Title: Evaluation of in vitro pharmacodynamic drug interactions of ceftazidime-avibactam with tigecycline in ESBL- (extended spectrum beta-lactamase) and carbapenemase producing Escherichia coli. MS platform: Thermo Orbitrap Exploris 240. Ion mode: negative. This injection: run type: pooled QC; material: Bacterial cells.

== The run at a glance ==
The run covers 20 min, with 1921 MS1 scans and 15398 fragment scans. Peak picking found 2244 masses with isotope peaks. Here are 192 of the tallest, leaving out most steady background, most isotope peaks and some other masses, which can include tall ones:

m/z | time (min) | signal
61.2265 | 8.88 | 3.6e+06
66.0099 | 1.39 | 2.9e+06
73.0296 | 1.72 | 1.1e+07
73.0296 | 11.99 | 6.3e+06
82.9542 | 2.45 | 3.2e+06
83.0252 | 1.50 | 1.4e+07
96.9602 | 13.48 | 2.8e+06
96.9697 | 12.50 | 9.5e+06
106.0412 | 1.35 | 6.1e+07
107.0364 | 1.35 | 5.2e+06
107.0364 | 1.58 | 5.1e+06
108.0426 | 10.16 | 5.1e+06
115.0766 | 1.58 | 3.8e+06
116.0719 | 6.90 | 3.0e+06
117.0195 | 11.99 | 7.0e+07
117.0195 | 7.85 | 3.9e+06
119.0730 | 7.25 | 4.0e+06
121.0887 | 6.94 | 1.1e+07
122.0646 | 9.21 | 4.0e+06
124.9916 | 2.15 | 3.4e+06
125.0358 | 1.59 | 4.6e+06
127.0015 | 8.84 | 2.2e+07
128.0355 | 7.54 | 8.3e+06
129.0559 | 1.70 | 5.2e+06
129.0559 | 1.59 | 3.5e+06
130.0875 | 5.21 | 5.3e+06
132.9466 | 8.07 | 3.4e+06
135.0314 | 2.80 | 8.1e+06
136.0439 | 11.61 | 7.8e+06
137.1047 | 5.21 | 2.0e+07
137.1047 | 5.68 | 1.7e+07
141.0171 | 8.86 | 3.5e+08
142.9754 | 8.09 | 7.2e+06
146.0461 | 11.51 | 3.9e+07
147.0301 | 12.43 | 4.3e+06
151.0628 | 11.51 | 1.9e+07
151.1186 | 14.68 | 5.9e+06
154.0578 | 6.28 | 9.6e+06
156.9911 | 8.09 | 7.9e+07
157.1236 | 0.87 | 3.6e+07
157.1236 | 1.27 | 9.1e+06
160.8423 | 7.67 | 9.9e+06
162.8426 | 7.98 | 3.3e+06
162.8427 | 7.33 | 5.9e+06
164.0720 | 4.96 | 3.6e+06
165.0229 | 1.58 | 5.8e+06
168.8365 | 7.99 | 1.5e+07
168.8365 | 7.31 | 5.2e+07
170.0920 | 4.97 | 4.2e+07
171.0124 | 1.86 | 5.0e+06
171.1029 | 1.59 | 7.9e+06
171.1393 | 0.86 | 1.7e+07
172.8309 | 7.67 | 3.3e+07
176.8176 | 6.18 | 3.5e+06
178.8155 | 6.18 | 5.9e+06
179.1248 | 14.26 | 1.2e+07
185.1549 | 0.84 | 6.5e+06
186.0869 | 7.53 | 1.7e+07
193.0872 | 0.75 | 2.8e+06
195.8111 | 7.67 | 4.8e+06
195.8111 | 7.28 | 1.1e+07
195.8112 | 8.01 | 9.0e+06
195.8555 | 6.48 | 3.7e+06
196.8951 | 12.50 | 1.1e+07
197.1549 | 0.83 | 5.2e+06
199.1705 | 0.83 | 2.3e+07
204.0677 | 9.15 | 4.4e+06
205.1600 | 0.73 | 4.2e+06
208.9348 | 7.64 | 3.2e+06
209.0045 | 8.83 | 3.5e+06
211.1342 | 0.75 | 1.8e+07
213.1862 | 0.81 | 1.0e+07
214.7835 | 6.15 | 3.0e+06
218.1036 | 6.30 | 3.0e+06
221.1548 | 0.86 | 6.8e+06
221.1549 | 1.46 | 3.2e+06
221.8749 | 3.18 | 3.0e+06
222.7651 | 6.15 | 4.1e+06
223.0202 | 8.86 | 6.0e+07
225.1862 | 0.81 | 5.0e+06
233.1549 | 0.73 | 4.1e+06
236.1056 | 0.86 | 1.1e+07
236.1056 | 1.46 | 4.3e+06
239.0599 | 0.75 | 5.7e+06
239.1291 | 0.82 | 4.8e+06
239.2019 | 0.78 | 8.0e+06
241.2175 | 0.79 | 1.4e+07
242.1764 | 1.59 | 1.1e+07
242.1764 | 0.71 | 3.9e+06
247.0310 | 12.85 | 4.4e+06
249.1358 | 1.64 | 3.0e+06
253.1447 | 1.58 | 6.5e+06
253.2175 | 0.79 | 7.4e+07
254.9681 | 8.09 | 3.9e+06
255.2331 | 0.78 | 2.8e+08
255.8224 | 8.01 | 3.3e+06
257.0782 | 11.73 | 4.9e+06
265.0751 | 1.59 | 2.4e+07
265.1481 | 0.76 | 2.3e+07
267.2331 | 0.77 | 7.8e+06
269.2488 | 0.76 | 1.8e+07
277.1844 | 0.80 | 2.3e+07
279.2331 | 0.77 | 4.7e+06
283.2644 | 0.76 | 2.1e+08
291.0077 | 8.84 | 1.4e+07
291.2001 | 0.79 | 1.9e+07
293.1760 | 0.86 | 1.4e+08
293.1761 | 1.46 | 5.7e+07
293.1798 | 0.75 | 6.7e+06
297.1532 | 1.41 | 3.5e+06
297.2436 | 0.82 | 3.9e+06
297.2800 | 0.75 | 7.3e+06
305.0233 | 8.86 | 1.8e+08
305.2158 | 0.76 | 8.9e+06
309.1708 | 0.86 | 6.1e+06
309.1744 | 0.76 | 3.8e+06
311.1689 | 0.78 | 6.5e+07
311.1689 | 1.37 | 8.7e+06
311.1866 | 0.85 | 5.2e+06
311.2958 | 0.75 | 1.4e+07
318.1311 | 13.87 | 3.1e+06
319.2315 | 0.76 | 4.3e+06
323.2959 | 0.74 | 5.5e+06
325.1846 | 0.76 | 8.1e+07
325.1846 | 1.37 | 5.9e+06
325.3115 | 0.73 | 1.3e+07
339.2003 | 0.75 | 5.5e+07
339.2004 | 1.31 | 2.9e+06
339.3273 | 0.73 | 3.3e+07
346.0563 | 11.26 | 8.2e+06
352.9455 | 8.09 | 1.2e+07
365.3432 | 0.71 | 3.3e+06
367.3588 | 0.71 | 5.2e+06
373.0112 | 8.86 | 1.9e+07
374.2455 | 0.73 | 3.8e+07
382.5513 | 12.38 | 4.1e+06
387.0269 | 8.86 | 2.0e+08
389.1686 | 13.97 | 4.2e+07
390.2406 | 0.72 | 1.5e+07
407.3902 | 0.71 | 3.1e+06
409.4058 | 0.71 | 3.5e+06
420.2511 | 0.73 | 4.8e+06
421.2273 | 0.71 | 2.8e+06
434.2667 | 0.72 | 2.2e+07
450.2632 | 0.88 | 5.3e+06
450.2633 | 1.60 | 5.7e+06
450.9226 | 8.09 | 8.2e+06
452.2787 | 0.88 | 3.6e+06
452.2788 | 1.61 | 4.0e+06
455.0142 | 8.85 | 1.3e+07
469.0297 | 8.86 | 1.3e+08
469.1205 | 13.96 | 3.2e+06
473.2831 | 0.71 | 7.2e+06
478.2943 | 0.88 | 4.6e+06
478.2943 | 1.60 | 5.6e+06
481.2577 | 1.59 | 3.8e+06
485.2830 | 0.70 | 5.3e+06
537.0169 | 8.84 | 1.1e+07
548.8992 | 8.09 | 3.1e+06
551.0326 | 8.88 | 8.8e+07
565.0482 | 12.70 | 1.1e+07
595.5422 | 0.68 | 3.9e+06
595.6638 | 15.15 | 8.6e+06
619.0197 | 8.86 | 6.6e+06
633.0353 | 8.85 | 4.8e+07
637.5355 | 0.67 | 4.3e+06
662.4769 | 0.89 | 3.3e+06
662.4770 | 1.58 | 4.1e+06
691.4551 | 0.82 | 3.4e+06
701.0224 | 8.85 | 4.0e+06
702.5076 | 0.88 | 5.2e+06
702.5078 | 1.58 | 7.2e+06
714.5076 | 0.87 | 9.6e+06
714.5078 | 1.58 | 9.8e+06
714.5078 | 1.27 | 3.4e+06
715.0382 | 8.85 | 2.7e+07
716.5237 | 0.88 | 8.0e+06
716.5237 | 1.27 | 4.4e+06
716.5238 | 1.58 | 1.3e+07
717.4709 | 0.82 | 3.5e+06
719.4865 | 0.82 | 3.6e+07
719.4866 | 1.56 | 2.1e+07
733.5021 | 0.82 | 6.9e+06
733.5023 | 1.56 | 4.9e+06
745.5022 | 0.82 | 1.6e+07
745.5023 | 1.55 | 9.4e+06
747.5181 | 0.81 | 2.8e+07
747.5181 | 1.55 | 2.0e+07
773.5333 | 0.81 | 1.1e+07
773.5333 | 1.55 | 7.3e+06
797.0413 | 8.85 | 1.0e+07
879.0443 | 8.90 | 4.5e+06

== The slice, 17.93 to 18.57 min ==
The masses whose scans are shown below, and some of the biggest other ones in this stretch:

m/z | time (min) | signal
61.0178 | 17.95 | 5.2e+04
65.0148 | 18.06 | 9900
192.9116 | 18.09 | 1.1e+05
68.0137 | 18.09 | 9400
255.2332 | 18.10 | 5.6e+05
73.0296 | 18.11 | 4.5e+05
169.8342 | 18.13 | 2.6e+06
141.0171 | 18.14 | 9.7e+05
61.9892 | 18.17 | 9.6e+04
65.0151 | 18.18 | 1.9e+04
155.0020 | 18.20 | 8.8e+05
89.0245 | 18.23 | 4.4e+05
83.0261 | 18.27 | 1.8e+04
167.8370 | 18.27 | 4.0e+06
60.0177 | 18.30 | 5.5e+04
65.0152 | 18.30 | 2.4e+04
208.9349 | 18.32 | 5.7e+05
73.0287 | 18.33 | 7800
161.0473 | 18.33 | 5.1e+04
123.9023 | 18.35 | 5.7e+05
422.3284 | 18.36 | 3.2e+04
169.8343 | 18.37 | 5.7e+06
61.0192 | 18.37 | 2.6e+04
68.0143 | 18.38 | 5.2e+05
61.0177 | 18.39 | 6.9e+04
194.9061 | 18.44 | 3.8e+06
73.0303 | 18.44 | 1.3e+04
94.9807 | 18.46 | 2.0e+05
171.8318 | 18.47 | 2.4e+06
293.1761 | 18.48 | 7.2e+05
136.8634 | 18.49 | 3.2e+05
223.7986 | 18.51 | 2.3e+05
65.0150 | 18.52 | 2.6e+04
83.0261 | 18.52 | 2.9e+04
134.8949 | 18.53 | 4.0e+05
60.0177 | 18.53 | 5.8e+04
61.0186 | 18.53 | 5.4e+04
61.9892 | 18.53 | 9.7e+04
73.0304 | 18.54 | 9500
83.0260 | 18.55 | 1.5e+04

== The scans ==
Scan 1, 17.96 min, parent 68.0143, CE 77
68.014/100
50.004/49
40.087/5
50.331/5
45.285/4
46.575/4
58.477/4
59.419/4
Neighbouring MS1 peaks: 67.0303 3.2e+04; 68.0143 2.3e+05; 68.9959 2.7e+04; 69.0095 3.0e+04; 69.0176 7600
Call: Likely formula C3H3NO ([M-H]-, ion C3H2NO-). This scan alone may not settle the call. (p = 0.85).
Peaks:
  50.004 = C3N-
  68.014 = precursor

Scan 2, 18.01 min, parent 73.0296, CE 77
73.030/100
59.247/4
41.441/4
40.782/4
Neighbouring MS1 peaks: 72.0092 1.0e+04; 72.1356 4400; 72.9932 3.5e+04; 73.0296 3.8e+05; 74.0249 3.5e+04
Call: The ion is C3H5O2-. This scan alone may not settle the call.

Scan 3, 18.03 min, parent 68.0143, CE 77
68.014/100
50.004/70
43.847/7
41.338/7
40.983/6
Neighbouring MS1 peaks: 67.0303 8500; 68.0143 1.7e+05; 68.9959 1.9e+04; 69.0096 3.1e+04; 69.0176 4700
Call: Likely formula C3H3NO ([M-H]-, ion C3H2NO-). This scan alone may not settle the call. (p = 0.85).
Peaks:
  50.004 = C3N-
  68.014 = precursor

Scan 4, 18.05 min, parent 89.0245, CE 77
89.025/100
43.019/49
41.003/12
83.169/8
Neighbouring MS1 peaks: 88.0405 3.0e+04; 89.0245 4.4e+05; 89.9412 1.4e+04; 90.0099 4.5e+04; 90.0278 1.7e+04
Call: The ion is C3H5O3-. (p = 1.00).
Peaks:
  41.003 = C2HO-
  43.019 = C2H3O-
  89.025 = precursor

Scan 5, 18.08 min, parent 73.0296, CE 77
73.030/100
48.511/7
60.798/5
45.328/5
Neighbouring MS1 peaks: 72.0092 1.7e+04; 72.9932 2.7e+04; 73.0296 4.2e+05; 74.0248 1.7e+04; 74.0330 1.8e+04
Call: Tentative composition C3H5O2-. This scan alone may not settle the call.

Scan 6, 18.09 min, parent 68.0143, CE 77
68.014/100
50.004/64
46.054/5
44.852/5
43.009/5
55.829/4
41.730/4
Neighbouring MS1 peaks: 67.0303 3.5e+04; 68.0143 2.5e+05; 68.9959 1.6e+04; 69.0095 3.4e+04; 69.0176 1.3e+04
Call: Likely formula C3H3NO ([M-H]-, ion C3H2NO-). (p = 0.90).
Possible structures for C3H3NO [M-H]- (probability):
  2-aminocycloprop-2-en-1-one, Nc1cc1=O 0.07
  Propiolamide, C#CC(N)=O 0.06
  2-hydroxyprop-2-enenitrile, C=C(O)C#N 0.04
  not listed 0.83
Peaks:
  50.004 = C3N-
  68.014 = precursor

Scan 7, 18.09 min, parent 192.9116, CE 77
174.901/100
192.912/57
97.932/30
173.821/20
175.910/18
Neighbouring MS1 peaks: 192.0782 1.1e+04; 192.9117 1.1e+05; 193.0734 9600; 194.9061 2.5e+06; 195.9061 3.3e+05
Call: Reads as inorganic or metal-containing ion. This scan alone may not settle the call. (p = 0.78)

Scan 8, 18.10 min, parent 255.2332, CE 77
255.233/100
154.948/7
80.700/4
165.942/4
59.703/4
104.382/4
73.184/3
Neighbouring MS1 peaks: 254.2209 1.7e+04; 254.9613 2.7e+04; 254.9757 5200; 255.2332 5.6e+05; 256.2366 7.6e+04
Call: The ion is C16H31O2-. This scan alone may not settle the call.

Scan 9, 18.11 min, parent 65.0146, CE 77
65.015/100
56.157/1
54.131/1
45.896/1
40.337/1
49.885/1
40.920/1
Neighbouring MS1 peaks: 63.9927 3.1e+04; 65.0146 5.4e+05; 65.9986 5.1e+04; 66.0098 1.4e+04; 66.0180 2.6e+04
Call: The ion is C3HN2-. This scan alone may not settle the call.

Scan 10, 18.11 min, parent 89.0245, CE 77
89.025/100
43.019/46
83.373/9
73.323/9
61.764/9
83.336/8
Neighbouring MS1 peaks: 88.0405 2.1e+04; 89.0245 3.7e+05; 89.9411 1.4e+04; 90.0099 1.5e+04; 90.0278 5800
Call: The ion is C3H5O3-. This scan alone may not settle the call. (p = 0.98).
Peaks:
  43.019 = C2H3O-
  89.025 = precursor

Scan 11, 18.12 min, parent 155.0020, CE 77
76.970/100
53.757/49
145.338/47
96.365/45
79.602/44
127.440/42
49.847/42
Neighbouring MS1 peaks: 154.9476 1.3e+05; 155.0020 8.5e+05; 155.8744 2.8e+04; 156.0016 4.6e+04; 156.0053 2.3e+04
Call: The ion is C3H7O5S-. This scan alone may not settle the call.

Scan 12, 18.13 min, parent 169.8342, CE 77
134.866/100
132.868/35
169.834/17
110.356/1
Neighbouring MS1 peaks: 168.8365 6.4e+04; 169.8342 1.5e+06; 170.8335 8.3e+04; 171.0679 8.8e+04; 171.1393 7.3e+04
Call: Reads as inorganic or metal-containing ion. This scan alone may not settle the call. (p = 0.78)

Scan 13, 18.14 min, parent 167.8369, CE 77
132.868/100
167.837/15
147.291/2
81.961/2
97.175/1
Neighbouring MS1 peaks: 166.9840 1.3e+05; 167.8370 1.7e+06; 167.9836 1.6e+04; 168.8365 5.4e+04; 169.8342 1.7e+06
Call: Reads as inorganic or metal-containing ion. This scan alone may not settle the call. (p = 0.78)

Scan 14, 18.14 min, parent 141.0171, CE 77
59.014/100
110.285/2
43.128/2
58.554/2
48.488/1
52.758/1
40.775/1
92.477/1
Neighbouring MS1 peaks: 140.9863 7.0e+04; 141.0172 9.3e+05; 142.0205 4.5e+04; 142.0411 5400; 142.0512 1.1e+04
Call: Tentative composition C4H6NaO4-. This ion alone may not settle the call. (p = 0.90).
Peaks:
  59.014 = C2H3O2-

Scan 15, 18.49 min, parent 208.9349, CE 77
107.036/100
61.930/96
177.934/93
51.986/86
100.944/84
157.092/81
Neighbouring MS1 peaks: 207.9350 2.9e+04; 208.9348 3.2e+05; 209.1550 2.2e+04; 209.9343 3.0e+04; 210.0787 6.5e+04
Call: Reads as inorganic or metal-containing ion. (p = 0.65)

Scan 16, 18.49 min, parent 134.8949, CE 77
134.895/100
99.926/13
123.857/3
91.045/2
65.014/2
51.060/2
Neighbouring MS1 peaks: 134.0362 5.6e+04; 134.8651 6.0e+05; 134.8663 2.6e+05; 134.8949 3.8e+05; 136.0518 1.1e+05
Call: Reads as inorganic or metal-containing ion. This scan alone may not settle the call. (p = 0.78) The spectrum may be mixed.

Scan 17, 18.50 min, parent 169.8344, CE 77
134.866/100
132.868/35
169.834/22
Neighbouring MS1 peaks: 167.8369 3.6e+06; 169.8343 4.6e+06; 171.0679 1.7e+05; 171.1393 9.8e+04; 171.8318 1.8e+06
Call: Reads as inorganic or metal-containing ion. This scan alone may not settle the call. (p = 0.76)

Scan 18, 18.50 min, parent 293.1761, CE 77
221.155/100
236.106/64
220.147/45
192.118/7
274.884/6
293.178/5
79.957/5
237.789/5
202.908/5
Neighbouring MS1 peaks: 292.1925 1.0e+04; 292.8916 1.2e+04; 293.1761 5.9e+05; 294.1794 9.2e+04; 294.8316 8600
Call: Candidate ion formulas, none certain: C17H25O4- 0.89. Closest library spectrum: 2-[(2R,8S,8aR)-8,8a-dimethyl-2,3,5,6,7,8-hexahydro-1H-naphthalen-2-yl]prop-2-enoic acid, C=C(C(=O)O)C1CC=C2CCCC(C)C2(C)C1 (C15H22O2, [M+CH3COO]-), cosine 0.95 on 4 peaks; too weak to name it.

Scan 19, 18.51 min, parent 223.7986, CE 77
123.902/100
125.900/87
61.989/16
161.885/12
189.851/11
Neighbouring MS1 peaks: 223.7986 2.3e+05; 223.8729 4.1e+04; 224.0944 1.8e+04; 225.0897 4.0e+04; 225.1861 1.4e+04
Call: Reads as inorganic or metal-containing ion. (p = 0.80)

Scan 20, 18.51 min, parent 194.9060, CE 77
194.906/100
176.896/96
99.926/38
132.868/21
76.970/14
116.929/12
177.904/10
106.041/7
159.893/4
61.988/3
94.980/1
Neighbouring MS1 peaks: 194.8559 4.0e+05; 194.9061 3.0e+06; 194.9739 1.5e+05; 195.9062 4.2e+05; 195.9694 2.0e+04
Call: Reads as inorganic or metal-containing ion. (p = 0.80)

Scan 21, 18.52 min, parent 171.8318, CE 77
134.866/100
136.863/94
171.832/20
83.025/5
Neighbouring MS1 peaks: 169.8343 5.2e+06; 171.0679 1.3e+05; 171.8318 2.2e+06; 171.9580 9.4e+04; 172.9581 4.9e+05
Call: Reads as inorganic or metal-containing ion. This scan alone may not settle the call. (p = 0.78)

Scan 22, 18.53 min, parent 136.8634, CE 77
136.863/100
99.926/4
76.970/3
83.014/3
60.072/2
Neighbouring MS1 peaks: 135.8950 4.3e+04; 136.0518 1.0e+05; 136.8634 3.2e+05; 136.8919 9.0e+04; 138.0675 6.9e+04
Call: Reads as inorganic or metal-containing ion. (p = 0.80)

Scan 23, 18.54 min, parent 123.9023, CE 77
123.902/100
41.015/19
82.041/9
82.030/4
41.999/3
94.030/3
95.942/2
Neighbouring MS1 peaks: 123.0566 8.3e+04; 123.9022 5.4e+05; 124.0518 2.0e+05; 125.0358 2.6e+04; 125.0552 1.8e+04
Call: Not annotated.

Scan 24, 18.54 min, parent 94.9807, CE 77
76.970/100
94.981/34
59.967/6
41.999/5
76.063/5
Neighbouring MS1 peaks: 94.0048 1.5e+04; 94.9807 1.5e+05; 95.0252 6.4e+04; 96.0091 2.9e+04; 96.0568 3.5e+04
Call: The ion is CH3O3S-. This scan alone may not settle the call. (p = 0.90).
Possible structures for CH4O3S [M-H]- (probability):
  Methanesulfonic acid, CS(=O)(=O)O 0.23
  C=S(=O)(O)O 0.03
  not listed 0.74
Peaks:
  76.970 = CHO2S-
  94.981 = precursor

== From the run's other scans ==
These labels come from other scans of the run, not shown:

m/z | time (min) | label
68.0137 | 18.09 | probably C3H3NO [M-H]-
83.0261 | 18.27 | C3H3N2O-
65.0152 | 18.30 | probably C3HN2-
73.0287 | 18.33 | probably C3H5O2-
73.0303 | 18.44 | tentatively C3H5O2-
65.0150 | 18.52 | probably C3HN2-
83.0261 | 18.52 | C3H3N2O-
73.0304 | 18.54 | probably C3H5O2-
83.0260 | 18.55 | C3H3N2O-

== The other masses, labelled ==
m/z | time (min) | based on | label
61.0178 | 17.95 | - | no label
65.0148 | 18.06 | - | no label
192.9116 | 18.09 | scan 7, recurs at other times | probably an inorganic or metal-containing ion (perhaps background, or a peak's tail)
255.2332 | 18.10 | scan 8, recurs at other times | probably C16H31O2- (perhaps background, or a peak's tail)
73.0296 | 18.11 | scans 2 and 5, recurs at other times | probably C3H5O2- (perhaps background, or a peak's tail)
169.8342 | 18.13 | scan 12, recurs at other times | probably an inorganic or metal-containing ion (perhaps background, or a peak's tail)
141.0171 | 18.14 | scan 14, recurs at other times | tentatively C4H6NaO4- (perhaps background, or a peak's tail)
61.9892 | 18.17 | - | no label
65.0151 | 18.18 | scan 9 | probably C3HN2-
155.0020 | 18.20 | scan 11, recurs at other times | probably C3H7O5S- (perhaps background, or a peak's tail)
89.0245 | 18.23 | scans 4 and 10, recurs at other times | C3H5O3- (perhaps background, or a peak's tail)
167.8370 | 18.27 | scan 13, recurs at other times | probably an inorganic or metal-containing ion (perhaps background, or a peak's tail)
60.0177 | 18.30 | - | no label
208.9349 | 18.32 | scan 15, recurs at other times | probably an inorganic or metal-containing ion (perhaps background, or a peak's tail)
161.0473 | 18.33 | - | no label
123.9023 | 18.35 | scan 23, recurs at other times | no label (perhaps background, or a peak's tail)
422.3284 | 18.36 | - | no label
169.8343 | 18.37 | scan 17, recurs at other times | probably an inorganic or metal-containing ion (perhaps background, or a peak's tail)
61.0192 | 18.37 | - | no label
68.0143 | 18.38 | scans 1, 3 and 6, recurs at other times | probably C3H3NO [M-H]- (perhaps background, or a peak's tail)
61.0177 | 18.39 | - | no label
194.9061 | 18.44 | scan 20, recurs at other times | probably an inorganic or metal-containing ion (perhaps background, or a peak's tail)
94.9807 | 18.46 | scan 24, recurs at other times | probably CH3O3S- (perhaps background, or a peak's tail)
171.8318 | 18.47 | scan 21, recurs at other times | probably an inorganic or metal-containing ion (perhaps background, or a peak's tail)
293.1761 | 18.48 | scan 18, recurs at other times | no label (perhaps background, or a peak's tail)
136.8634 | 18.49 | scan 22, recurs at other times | probably an inorganic or metal-containing ion (perhaps background, or a peak's tail)
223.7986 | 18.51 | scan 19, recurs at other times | probably an inorganic or metal-containing ion (perhaps background, or a peak's tail)
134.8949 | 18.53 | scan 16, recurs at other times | probably an inorganic or metal-containing ion (perhaps background, or a peak's tail)
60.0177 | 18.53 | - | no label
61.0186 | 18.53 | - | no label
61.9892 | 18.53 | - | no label